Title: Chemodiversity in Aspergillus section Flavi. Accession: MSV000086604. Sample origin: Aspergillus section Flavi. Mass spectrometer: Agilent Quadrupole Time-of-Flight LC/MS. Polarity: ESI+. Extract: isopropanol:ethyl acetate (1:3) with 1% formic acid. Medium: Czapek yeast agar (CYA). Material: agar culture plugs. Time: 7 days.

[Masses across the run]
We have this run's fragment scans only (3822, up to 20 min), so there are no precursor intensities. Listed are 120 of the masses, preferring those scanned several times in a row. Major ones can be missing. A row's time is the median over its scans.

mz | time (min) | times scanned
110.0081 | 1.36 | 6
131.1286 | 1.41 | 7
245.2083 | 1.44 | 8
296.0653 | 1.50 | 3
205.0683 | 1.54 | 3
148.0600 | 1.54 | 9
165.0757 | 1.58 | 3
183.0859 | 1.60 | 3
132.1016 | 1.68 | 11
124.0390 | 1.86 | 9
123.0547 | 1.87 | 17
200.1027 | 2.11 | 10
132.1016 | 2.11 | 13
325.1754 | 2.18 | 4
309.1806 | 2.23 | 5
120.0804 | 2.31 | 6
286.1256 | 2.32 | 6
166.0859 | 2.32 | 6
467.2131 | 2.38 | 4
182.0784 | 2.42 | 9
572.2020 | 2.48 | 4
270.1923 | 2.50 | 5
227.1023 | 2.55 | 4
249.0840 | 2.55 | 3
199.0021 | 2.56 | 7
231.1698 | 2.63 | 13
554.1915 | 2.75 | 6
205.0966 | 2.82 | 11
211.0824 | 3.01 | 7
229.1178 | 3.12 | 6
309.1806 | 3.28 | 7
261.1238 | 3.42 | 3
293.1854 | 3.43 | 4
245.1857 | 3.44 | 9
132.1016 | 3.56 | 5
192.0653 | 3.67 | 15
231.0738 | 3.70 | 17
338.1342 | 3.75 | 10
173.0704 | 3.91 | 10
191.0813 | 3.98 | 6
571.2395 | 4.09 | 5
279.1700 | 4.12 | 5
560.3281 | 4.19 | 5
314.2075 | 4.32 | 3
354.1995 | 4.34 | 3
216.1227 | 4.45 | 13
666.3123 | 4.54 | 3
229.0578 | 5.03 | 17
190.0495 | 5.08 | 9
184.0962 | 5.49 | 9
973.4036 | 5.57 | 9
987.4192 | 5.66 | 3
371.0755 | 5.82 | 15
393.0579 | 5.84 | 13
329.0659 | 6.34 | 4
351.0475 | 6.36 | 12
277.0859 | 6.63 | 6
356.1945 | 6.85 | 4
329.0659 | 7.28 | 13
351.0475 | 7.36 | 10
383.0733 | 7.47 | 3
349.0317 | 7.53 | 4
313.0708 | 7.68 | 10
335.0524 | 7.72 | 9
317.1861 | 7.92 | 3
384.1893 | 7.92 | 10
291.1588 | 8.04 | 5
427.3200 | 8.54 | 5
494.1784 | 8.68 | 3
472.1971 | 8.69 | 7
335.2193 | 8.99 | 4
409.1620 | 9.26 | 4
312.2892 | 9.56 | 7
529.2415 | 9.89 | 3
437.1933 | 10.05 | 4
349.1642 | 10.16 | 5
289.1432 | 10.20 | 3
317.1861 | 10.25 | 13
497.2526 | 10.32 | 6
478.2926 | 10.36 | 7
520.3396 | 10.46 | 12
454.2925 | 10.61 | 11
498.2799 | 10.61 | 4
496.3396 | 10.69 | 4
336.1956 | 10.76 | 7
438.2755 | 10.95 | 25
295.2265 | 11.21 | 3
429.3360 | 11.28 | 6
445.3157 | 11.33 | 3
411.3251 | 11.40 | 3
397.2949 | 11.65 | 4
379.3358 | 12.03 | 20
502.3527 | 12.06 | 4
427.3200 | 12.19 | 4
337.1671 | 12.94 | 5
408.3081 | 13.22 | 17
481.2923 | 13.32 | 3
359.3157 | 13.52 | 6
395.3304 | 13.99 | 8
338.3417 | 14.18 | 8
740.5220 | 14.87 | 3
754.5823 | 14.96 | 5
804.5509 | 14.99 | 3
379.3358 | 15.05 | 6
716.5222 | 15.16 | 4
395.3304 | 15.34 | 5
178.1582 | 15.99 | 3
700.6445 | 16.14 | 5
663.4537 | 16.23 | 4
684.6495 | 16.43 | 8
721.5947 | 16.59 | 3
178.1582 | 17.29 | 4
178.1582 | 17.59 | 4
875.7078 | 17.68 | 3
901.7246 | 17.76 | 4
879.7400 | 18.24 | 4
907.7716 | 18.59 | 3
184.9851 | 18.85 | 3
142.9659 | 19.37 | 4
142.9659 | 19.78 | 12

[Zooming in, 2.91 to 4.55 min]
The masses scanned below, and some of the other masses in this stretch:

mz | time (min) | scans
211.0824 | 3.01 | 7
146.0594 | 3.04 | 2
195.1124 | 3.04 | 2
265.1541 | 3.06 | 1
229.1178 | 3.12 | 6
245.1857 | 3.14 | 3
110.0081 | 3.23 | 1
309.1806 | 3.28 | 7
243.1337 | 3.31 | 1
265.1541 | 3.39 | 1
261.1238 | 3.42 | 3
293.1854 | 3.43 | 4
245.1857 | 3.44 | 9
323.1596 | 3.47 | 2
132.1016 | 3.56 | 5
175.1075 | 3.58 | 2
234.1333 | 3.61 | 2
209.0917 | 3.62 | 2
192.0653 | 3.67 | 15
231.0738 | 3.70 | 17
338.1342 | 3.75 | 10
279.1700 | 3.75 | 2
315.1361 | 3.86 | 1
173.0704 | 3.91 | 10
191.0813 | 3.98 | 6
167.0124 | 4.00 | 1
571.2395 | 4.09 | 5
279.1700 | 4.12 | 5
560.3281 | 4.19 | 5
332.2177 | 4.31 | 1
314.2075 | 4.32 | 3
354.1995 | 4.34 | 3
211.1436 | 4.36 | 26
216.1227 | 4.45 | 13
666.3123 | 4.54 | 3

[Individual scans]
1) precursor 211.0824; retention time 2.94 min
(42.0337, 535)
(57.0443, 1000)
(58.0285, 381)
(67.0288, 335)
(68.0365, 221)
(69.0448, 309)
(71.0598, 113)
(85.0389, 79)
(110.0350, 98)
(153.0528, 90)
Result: C8H11N4O3+; most likely C8H10N4O3 as [M+H]+. No structure assigned. Estimated probability 0.95. Likely class: Imidazopyrimidines.
Peak assignments: 42.0337 C2H4N+; 57.0443 C2H5N2+; 58.0285 C2H4NO+; 67.0288 C3H3N2+; 69.0448 C3H5N2+; 71.0598 C3H7N2+; 85.0389 C3H5N2O+; 110.0350 C4H4N3O+
Ranked candidates for C8H10N4O3 [M+H]+: 1,3,7-trimethyluric acid, Cn1c(=O)c2c(nc(O)n2C)n(C)c1=O: 0.28; 8-methoxy-1,3-dimethyl-7H-purine-2,6-dione, COc1nc2c([nH]1)c(=O)n(C)c(=O)n2C: 0.08; 1,3,9-trimethyluric acid, Cn1c(=O)c2[nH]c(=O)n(C)c2n(C)c1=O: 0.07; 2-methoxy-1,7-dimethyl-9H-purine-6,8-dione, COc1nc2nc(O)n(C)c2c(=O)n1C (in silico): 0.03; none of these: 0.54

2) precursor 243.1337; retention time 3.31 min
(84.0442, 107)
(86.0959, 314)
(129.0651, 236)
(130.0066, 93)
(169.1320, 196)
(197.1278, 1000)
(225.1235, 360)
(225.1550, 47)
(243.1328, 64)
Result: C11H19N2O4+; most likely C11H18N2O4 as [M+H]+. No structure assigned. Estimated probability 0.81. Likely class: Carboxylic acids and derivatives.
Peak assignments: 84.0442 C4H6NO+; 86.0959 C5H12N+; 129.0651 C5H9N2O2+; 197.1278 C10H17N2O2+ loss of CH2O2; 225.1235 C11H17N2O3+ loss of H2O; 243.1328 precursor
Ranked candidates for C11H18N2O4 [M+H]+: 3-(5-butan-2-yl-3,6-dioxopiperazin-2-yl)propanoic acid, CCC(C)C1NC(=O)C(CCC(=O)O)NC1=O: 0.07; PyroglutamylIsoleucine, CCC(C)C(NC(=O)C1CCC(=O)N1)C(=O)O: 0.06; Pyroglutamylleucine, CC(C)CC(NC(=O)C1CCC(=O)N1)C(=O)O: 0.05; none of these: 0.82

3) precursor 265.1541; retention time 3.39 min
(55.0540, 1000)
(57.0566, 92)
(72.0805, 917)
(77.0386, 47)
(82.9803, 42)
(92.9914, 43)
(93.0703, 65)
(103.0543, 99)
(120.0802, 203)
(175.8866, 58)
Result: [M+H]+ of Valylphenylalanine (C14H20N2O3); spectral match. CC(C)C(N)C(=O)NC(Cc1ccccc1)C(=O)O.
Peak assignments: 55.0540 C4H7+; 72.0805 C4H10N+ valine immonium; 93.0703 C7H9+ (piece *Cc1ccccc1); 103.0543 C8H7+; 120.0802 C8H10N+ phenylalanine immonium

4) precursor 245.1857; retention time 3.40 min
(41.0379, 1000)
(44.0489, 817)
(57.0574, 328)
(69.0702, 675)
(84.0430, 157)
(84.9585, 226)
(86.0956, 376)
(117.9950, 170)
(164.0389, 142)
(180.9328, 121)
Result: C12H25N2O3+; most likely C12H24N2O3 as [M+H]+. No structure assigned. Estimated probability 0.95. Likely class: Carboxylic acids and derivatives.
Peak assignments: 41.0379 C3H5+; 44.0489 C2H6N+; 69.0702 C5H9+; 86.0956 C5H12N+

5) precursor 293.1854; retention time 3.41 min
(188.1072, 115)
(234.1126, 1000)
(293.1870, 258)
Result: C16H25N2O3+; most likely C16H25N2O3 as [M]+. No structure assigned. Estimated probability 0.84. Likely class: Carboxylic acids and derivatives.
Peak assignments: 188.1072 C12H14NO+; 234.1126 C13H16NO3+ loss of C3H9N; 293.1870 precursor
Ranked candidates for C16H25N2O3 [M]+: C[N+](C)(C)CCCC(=O)NC(Cc1ccccc1)C(=O)O (in silico): 0.22; none of these: 0.78

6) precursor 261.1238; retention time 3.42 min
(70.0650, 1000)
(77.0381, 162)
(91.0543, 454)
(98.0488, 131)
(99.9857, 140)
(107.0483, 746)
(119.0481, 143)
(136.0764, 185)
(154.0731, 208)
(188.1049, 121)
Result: Formula C14H16N2O3, ion [M+H]+. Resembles cyclo(tyrosyl-prolyl) (C1CCC2C(=O)NC(Cc3ccc(O)cc3)C(=O)N12) but not peak for peak; possibly an isomer.
Peak assignments: 70.0650 C4H8N+; 91.0543 C7H7+; 107.0483 C7H7O+; 119.0481 C8H7O+; 136.0764 C8H10NO+; 154.0731 C7H10N2O2+•

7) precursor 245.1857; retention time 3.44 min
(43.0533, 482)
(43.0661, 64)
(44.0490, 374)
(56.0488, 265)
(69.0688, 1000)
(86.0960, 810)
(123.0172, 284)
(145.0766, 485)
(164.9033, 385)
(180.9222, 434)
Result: C12H25N2O3+; most likely C12H24N2O3 as [M+H]+. No structure assigned. Estimated probability 0.91. Likely class: Carboxylic acids and derivatives.
Peak assignments: 43.0533 C3H7+; 44.0490 C2H6N+; 56.0488 C3H6N+; 69.0688 C5H9+; 86.0960 C5H12N+

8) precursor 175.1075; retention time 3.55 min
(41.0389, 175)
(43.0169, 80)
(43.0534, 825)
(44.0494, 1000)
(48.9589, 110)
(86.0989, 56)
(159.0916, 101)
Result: C7H15N2O3+; most likely C7H14N2O3 as [M+H]+. No structure assigned. Estimated probability 0.98. Likely class: Carboxylic acids and derivatives.
Peak assignments: 41.0389 C3H5+; 43.0169 C2H3O+; 43.0534 C3H7+; 44.0494 C2H6N+
Ranked candidates for C7H14N2O3 [M+H]+: CC(C)CC(NC(N)=O)C(=O)O: 0.12; carbamoyl (2S)-2-amino-4-methylpentanoate, CC(C)CC(N)C(=O)OC(N)=O: 0.06; none of these: 0.82

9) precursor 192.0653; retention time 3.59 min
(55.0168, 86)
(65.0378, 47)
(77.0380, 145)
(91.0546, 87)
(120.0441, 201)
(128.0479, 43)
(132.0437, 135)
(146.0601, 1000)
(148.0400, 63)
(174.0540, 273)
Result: [M+H]+ of C10H9NO3. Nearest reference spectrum (2-oxo-2,3-dihydro-1H-indol-3-yl)acetic acid, O=C(O)CC1C(=O)Nc2ccccc21; the fit is partial, so an isomer is as likely. The isomer O=C(O)Cc1c(O)[nH]c2ccccc12 fits about as well.
Peak assignments: 77.0380 C6H5+; 91.0546 C7H7+; 132.0437 C8H6NO+ loss of C2H4O2; 146.0601 C9H8NO+ loss of CH2O2; 174.0540 C10H8NO2+ loss of H2O

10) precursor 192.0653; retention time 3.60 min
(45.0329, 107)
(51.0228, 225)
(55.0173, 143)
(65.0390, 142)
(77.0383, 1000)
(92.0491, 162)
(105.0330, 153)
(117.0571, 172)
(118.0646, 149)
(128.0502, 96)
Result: C10H10NO3+; most likely C10H9NO3 as [M+H]+. No structure assigned. Estimated probability 0.94.
Peak assignments: 45.0329 C2H5O+; 51.0228 C4H3+; 55.0173 C3H3O+; 65.0390 C5H5+; 77.0383 C6H5+; 92.0491 C6H6N+; 105.0330 C7H5O+ loss of C3H5NO2; 117.0571 C8H7N+•; 118.0646 C8H8N+ loss of C2H2O3; 128.0502 C9H6N+ loss of CH2O2 + H2O

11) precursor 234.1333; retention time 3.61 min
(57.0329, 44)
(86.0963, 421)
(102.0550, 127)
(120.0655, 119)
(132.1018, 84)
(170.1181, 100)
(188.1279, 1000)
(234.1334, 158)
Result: Level 3: related to the [M+H]+ ion of 2-(3-carboxypropanoylamino)-3-methylpentanoic acid, CCC(C)C(N=C(O)CCC(=O)O)C(=O)O, with +H2 (+2.0157 Da). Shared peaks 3, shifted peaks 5. That gives C10H19NO5 ([M+H]+). Treat the relationship as a lead only.
Peak assignments: 57.0329 C3H5O+; 86.0963 C5H12N+; 102.0550 C4H8NO2+; 120.0655 C4H10NO3+; 132.1018 C6H14NO2+; 170.1181 C9H16NO2+ loss of CH2O2 + H2O; 188.1279 C9H18NO3+ loss of CH2O2; 234.1334 precursor

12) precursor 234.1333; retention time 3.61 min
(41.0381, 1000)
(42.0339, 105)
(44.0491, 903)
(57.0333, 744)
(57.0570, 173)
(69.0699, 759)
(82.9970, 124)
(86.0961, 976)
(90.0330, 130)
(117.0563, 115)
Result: C10H20NO5+; most likely C10H19NO5 as [M+H]+. No structure assigned. Estimated probability 0.97.
Peak assignments: 41.0381 C3H5+; 42.0339 C2H4N+; 44.0491 C2H6N+; 57.0333 C3H5O+; 69.0699 C5H9+; 86.0961 C5H12N+; 90.0330 C6H4N+; 117.0563 C8H7N+•

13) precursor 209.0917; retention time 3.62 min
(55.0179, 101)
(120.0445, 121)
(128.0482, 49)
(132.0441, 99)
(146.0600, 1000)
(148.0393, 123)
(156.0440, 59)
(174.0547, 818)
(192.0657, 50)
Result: Ion formula C10H13N2O3+; adduct and structure open. Estimated probability 0.99.
Peak assignments: 55.0179 C3H3O+; 120.0445 C7H6NO+ loss of C3H7NO2; 132.0441 C8H6NO+ loss of C2H7NO2; 146.0600 C9H8NO+ loss of CH5NO2; 148.0393 C8H6NO2+ loss of C2H7NO; 156.0440 C10H6NO+ loss of 2 H2O + NH3; 174.0547 C10H8NO2+ loss of H2O + NH3; 192.0657 C10H10NO3+ loss of NH3

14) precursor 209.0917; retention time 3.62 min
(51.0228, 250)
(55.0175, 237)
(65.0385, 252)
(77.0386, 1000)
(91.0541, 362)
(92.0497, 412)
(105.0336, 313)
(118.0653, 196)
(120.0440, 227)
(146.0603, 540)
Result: C10H12N2O3, [M+H]+: Kynurenine or an isomer (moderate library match). Nc1ccccc1C(=O)CC(N)C(=O)O. Compound class: Organic oxygen compounds / Organooxygen compounds.
Peak assignments: 51.0228 C4H3+; 65.0385 C5H5+; 77.0386 C6H5+; 91.0541 C7H7+; 92.0497 C6H6N+; 105.0336 C7H5O+; 118.0653 C8H8N+ loss of C2H5NO3; 120.0440 C7H6NO+ loss of C3H7NO2; 146.0603 C9H8NO+ loss of CH5NO2

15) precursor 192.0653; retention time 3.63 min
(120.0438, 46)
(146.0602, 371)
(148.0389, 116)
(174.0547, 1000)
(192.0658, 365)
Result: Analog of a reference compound (O=C(O)CCN1Cc2ccccc2C1=O); mass difference -14.0157, -CH2. 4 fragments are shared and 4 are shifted. That gives C10H9NO3 ([M+H]+). Most simply one CH2 fewer (demethylated form or lower homolog), position undetermined. The formula is firmer than the structure.
Peak assignments: 120.0438 C7H6NO+ loss of C3H4O2; 146.0602 C9H8NO+ loss of CH2O2; 174.0547 C10H8NO2+ loss of H2O; 192.0658 precursor

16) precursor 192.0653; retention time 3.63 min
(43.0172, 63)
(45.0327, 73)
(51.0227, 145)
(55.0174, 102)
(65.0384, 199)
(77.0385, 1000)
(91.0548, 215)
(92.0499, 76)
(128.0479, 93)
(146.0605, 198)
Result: C10H10NO3+; most likely C10H9NO3 as [M+H]+. No structure assigned. Estimated probability 0.93.
Peak assignments: 43.0172 C2H3O+; 45.0327 C2H5O+; 51.0227 C4H3+; 55.0174 C3H3O+; 65.0384 C5H5+; 77.0385 C6H5+; 91.0548 C7H7+; 92.0499 C6H6N+; 146.0605 C9H8NO+ loss of CH2O2

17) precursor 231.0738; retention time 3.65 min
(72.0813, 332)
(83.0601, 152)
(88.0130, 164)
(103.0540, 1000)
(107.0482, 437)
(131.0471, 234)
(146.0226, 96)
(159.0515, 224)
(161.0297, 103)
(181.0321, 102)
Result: Ion formula C10H12N2NaO3+; adduct and structure open. This ion alone may not settle the call. Estimated probability 0.97.
Peak assignments: 72.0813 C4H10N+; 83.0601 C4H7N2+; 103.0540 C8H7+; 107.0482 C7H7O+; 131.0471 C7H8NaO+

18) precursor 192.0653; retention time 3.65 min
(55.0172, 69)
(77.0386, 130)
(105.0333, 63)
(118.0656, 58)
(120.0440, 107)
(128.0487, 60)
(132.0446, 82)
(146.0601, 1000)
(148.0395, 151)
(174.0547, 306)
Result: Formula C10H9NO3, ion [M+H]+. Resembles (2-oxo-2,3-dihydro-1H-indol-3-yl)acetic acid (O=C(O)CC1C(=O)Nc2ccccc21) but not peak for peak; possibly an isomer. The spectrum does not separate it from O=C(O)Cc1c(O)[nH]c2ccccc12.
Peak assignments: 77.0386 C6H5+; 118.0656 C8H8N+ loss of C2H2O3; 128.0487 C9H6N+ loss of CH2O2 + H2O; 132.0446 C8H6NO+ loss of C2H4O2; 146.0601 C9H8NO+ loss of CH2O2; 174.0547 C10H8NO2+ loss of H2O

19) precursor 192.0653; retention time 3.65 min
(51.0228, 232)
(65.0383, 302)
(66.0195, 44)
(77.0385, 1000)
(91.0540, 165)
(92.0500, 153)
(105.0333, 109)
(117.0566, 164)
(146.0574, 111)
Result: C10H10NO3+; most likely C10H9NO3 as [M+H]+. No structure assigned. Estimated probability 0.94.
Peak assignments: 51.0228 C4H3+; 65.0383 C5H5+; 77.0385 C6H5+; 91.0540 C7H7+; 92.0500 C6H6N+; 105.0333 C7H5O+ loss of C3H5NO2; 117.0566 C8H7N+•

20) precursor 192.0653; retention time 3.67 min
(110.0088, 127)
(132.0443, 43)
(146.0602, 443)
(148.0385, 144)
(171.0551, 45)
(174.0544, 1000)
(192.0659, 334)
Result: C10H10NO3+; most likely C10H9NO3 as [M+H]+. No structure assigned. Estimated probability 0.71.
Peak assignments: 132.0443 C8H6NO+ loss of C2H4O2; 146.0602 C9H8NO+ loss of CH2O2; 148.0385 C8H6NO2+ loss of C2H4O; 174.0544 C10H8NO2+ loss of H2O; 192.0659 precursor

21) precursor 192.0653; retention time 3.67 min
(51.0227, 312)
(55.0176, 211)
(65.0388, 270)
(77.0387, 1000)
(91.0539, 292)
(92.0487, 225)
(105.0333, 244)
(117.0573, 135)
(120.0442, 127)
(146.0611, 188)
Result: C10H10NO3+; most likely C10H9NO3 as [M+H]+. No structure assigned. Estimated probability 0.93.
Peak assignments: 51.0227 C4H3+; 55.0176 C3H3O+; 65.0388 C5H5+; 77.0387 C6H5+; 91.0539 C7H7+; 92.0487 C6H6N+; 105.0333 C7H5O+ loss of C3H5NO2; 117.0573 C8H7N+•; 120.0442 C7H6NO+ loss of C3H4O2

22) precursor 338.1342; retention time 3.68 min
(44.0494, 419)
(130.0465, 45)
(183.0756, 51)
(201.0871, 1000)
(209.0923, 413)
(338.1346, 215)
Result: C15H20N3O6+; most likely C15H19N3O6 as [M+H]+. No structure assigned. Estimated probability 0.99. Likely class: Carboxylic acids and derivatives.
Peak assignments: 44.0494 C2H6N+; 183.0756 C8H11N2O3+; 201.0871 C8H13N2O4+; 209.0923 C10H13N2O3+; 338.1346 precursor

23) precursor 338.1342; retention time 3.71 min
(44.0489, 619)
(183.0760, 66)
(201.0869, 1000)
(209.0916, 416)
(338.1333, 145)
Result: C15H20N3O6+; most likely C15H19N3O6 as [M+H]+. No structure assigned. Estimated probability 0.99.
Peak assignments: 44.0489 C2H6N+; 183.0760 C8H11N2O3+; 201.0869 C8H13N2O4+; 209.0916 C10H13N2O3+; 338.1333 precursor

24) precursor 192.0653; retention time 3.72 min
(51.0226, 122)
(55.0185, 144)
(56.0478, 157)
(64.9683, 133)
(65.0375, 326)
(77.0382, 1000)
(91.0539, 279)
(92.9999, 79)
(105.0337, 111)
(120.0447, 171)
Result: C10H10NO3+; most likely C10H9NO3 as [M+H]+. No structure assigned. Estimated probability 0.92.
Peak assignments: 51.0226 C4H3+; 55.0185 C3H3O+; 65.0375 C5H5+; 77.0382 C6H5+; 91.0539 C7H7+; 105.0337 C7H5O+ loss of C3H5NO2; 120.0447 C7H6NO+ loss of C3H4O2

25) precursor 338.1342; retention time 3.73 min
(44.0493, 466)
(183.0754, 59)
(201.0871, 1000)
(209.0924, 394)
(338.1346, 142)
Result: C15H20N3O6+; most likely C15H19N3O6 as [M+H]+. No structure assigned. Estimated probability 0.99. Likely class: Carboxylic acids and derivatives.
Peak assignments: 44.0493 C2H6N+; 183.0754 C8H11N2O3+; 201.0871 C8H13N2O4+; 209.0924 C10H13N2O3+; 338.1346 precursor

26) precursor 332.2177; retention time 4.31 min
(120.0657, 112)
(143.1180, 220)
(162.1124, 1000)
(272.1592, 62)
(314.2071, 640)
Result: C15H30N3O5+; most likely C15H29N3O5 as [M+H]+. No structure assigned. Estimated probability 0.99.
Peak assignments: 120.0657 C4H10NO3+; 143.1180 C7H15N2O+; 162.1124 C7H16NO3+; 272.1592 C12H22N3O4+ loss of C3H8O; 314.2071 C15H28N3O4+ loss of H2O

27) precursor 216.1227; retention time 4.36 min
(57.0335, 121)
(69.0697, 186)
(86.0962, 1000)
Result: Ion formula C10H18NO4+; adduct and structure open. Estimated probability 0.99.
Peak assignments: 57.0335 C3H5O+; 69.0697 C5H9+; 86.0962 C5H12N+

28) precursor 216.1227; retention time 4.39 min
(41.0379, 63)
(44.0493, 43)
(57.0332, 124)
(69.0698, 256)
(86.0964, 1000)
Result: Ion formula C10H18NO4+; adduct and structure open. Estimated probability 0.99.
Peak assignments: 41.0379 C3H5+; 44.0493 C2H6N+; 57.0332 C3H5O+; 69.0698 C5H9+; 86.0964 C5H12N+

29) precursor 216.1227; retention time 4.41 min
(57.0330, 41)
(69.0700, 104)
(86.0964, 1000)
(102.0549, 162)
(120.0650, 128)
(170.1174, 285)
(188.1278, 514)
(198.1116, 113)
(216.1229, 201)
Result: Ion formula C10H18NO4+; adduct and structure open. Estimated probability 1.00.
Peak assignments: 57.0330 C3H5O+; 69.0700 C5H9+; 86.0964 C5H12N+; 102.0549 C4H8NO2+; 120.0650 C4H10NO3+ loss of C6H8O; 170.1174 C9H16NO2+ loss of CH2O2; 188.1278 C9H18NO3+ loss of CO; 198.1116 C10H16NO3+ loss of H2O; 216.1229 precursor
Ranked candidates: CCC(C)C1NC(=O)C(C(C)O)OC1=O as [M+H]+: 0.09; CCC(C)C(NC(=O)C(O)C(C)O)C(=O)O as [M+H-H2O]+ (in silico): 0.09; none of these: 0.82

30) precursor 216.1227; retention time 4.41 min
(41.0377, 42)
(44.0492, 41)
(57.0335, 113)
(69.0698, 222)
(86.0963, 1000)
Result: Ion formula C10H18NO4+; adduct and structure open. Estimated probability 0.99.
Peak assignments: 41.0377 C3H5+; 44.0492 C2H6N+; 57.0335 C3H5O+; 69.0698 C5H9+; 86.0963 C5H12N+

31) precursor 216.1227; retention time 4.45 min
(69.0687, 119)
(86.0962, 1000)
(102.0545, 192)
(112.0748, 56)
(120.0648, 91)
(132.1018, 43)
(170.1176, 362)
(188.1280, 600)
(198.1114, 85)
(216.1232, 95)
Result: Ion formula C10H18NO4+; adduct and structure open. Estimated probability 1.00.
Peak assignments: 86.0962 C5H12N+; 102.0545 C4H8NO2+; 112.0748 C6H10NO+; 120.0648 C4H10NO3+ loss of C6H8O; 132.1018 C6H14NO2+ loss of C4H4O2; 170.1176 C9H16NO2+ loss of CH2O2; 188.1280 C9H18NO3+ loss of CO; 198.1114 C10H16NO3+ loss of H2O; 216.1232 precursor
Ranked candidates: CCC(C)C1NC(=O)C(C(C)O)OC1=O as [M+H]+: 0.09; CCC(C)C(NC(=O)C(O)C(C)O)C(=O)O as [M+H-H2O]+ (in silico): 0.09; none of these: 0.82

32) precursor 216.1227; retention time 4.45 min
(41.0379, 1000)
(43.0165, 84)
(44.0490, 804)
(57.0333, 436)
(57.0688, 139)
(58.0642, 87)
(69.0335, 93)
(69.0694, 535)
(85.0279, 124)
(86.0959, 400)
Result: C10H18NO4+; most likely C10H17NO4 as [M+H]+. No structure assigned. Estimated probability 0.95.
Peak assignments: 41.0379 C3H5+; 44.0490 C2H6N+; 57.0333 C3H5O+; 57.0688 C4H9+; 58.0642 C3H8N+; 69.0335 C4H5O+; 69.0694 C5H9+; 85.0279 C4H5O2+; 86.0959 C5H12N+

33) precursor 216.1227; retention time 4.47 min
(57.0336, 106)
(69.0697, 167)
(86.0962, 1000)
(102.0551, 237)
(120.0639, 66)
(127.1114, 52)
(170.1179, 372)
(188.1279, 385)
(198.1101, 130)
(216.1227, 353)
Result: Ion formula C10H18NO4+; adduct and structure open. Estimated probability 1.00.
Peak assignments: 57.0336 C3H5O+; 69.0697 C5H9+; 86.0962 C5H12N+; 102.0551 C4H8NO2+; 127.1114 C8H15O+ loss of C2H3NO3; 170.1179 C9H16NO2+ loss of CH2O2; 188.1279 C9H18NO3+ loss of CO; 216.1227 precursor
Ranked candidates: CCC(C)C1NC(=O)C(C(C)O)OC1=O as [M+H]+: 0.09; CCC(C)C(NC(=O)C(O)C(C)O)C(=O)O as [M+H-H2O]+ (in silico): 0.09; none of these: 0.82

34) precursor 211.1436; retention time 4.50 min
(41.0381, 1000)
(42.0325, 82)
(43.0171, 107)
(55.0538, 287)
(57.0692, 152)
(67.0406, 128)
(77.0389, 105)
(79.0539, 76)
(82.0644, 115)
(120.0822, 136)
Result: Ion formula C11H19N2O2+; adduct and structure open. Estimated probability 0.92.
Peak assignments: 41.0381 C3H5+; 43.0171 C2H3O+; 55.0538 C4H7+; 57.0692 C4H9+; 77.0389 C6H5+; 79.0539 C6H7+; 82.0644 C5H8N+

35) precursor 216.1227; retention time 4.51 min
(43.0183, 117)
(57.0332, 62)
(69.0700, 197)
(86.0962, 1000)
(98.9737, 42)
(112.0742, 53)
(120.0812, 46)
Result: Ion formula C10H18NO4+; adduct and structure open. Estimated probability 0.99.
Peak assignments: 43.0183 C2H3O+; 57.0332 C3H5O+; 69.0700 C5H9+; 86.0962 C5H12N+; 120.0812 C8H10N+

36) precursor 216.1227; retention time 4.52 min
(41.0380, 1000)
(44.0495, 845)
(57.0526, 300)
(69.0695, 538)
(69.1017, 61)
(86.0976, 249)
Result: C10H18NO4+; most likely C10H17NO4 as [M+H]+. No structure assigned. Estimated probability 0.94.
Peak assignments: 41.0380 C3H5+; 44.0495 C2H6N+; 69.0695 C5H9+

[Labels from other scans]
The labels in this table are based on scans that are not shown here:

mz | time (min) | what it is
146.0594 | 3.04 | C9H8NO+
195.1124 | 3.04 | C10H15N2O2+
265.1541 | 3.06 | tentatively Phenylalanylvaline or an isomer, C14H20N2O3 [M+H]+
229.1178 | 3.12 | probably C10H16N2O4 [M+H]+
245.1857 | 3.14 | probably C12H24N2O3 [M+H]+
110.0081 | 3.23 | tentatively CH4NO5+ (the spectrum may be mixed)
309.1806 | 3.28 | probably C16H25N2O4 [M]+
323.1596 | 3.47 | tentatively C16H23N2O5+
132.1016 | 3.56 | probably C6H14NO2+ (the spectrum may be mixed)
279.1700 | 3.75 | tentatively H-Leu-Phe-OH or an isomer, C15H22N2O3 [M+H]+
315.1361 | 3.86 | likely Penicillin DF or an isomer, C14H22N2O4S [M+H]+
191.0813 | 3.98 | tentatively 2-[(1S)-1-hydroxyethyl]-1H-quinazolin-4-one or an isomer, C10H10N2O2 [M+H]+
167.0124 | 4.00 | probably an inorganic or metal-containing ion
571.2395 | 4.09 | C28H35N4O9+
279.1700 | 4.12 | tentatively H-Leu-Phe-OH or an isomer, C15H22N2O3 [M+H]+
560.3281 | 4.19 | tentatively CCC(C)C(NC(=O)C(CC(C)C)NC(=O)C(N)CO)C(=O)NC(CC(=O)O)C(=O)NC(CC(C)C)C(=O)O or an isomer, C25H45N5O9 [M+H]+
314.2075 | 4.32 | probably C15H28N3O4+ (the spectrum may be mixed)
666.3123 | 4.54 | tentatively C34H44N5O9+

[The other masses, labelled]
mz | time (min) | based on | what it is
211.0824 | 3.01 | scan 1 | probably C8H10N4O3 [M+H]+
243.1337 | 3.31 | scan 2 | probably C11H18N2O4 [M+H]+
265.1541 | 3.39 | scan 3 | putatively Valylphenylalanine, C14H20N2O3 [M+H]+
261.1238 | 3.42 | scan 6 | tentatively cyclo(tyrosyl-prolyl) or an isomer, C14H16N2O3 [M+H]+
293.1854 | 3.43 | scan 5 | probably C16H25N2O3 [M]+
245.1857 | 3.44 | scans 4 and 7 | probably C12H24N2O3 [M+H]+
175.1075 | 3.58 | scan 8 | probably C7H14N2O3 [M+H]+
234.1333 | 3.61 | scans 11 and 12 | probably C10H19NO5 [M+H]+
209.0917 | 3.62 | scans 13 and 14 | tentatively Kynurenine or an isomer, C10H12N2O3 [M+H]+
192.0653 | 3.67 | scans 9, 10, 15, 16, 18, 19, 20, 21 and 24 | tentatively (2-oxo-2,3-dihydro-1H-indol-3-yl)acetic acid or an isomer, C10H9NO3 [M+H]+
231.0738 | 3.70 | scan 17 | probably C10H12N2NaO3+
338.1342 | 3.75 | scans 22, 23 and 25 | probably C15H19N3O6 [M+H]+
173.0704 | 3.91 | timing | probably [M+H-H2O]+ of the molecule that gives 191.0813 (tentatively 2-[(1S)-1-hydroxyethyl]-1H-quinazolin-4-one or an isomer)
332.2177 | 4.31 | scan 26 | probably C15H29N3O5 [M+H]+
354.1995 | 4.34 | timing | probably [M+Na]+ of the molecule that gives 332.2177 (C15H29N3O5)
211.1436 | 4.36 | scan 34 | C11H19N2O2+
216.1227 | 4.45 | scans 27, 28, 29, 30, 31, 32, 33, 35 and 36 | probably C10H17NO4 [M+H]+

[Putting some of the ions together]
- At 3.98 min, 2 masses probably come from one molecule, tentatively 2-[(1S)-1-hydroxyethyl]-1H-quinazolin-4-one or an isomer (C10H10N2O2): 191.0813 [M+H]+ and 173.0704 [M+H-H2O]+.
- At 4.31 min, 2 masses probably come from one molecule, C15H29N3O5: 332.2177 [M+H]+ and 354.1995 [M+Na]+.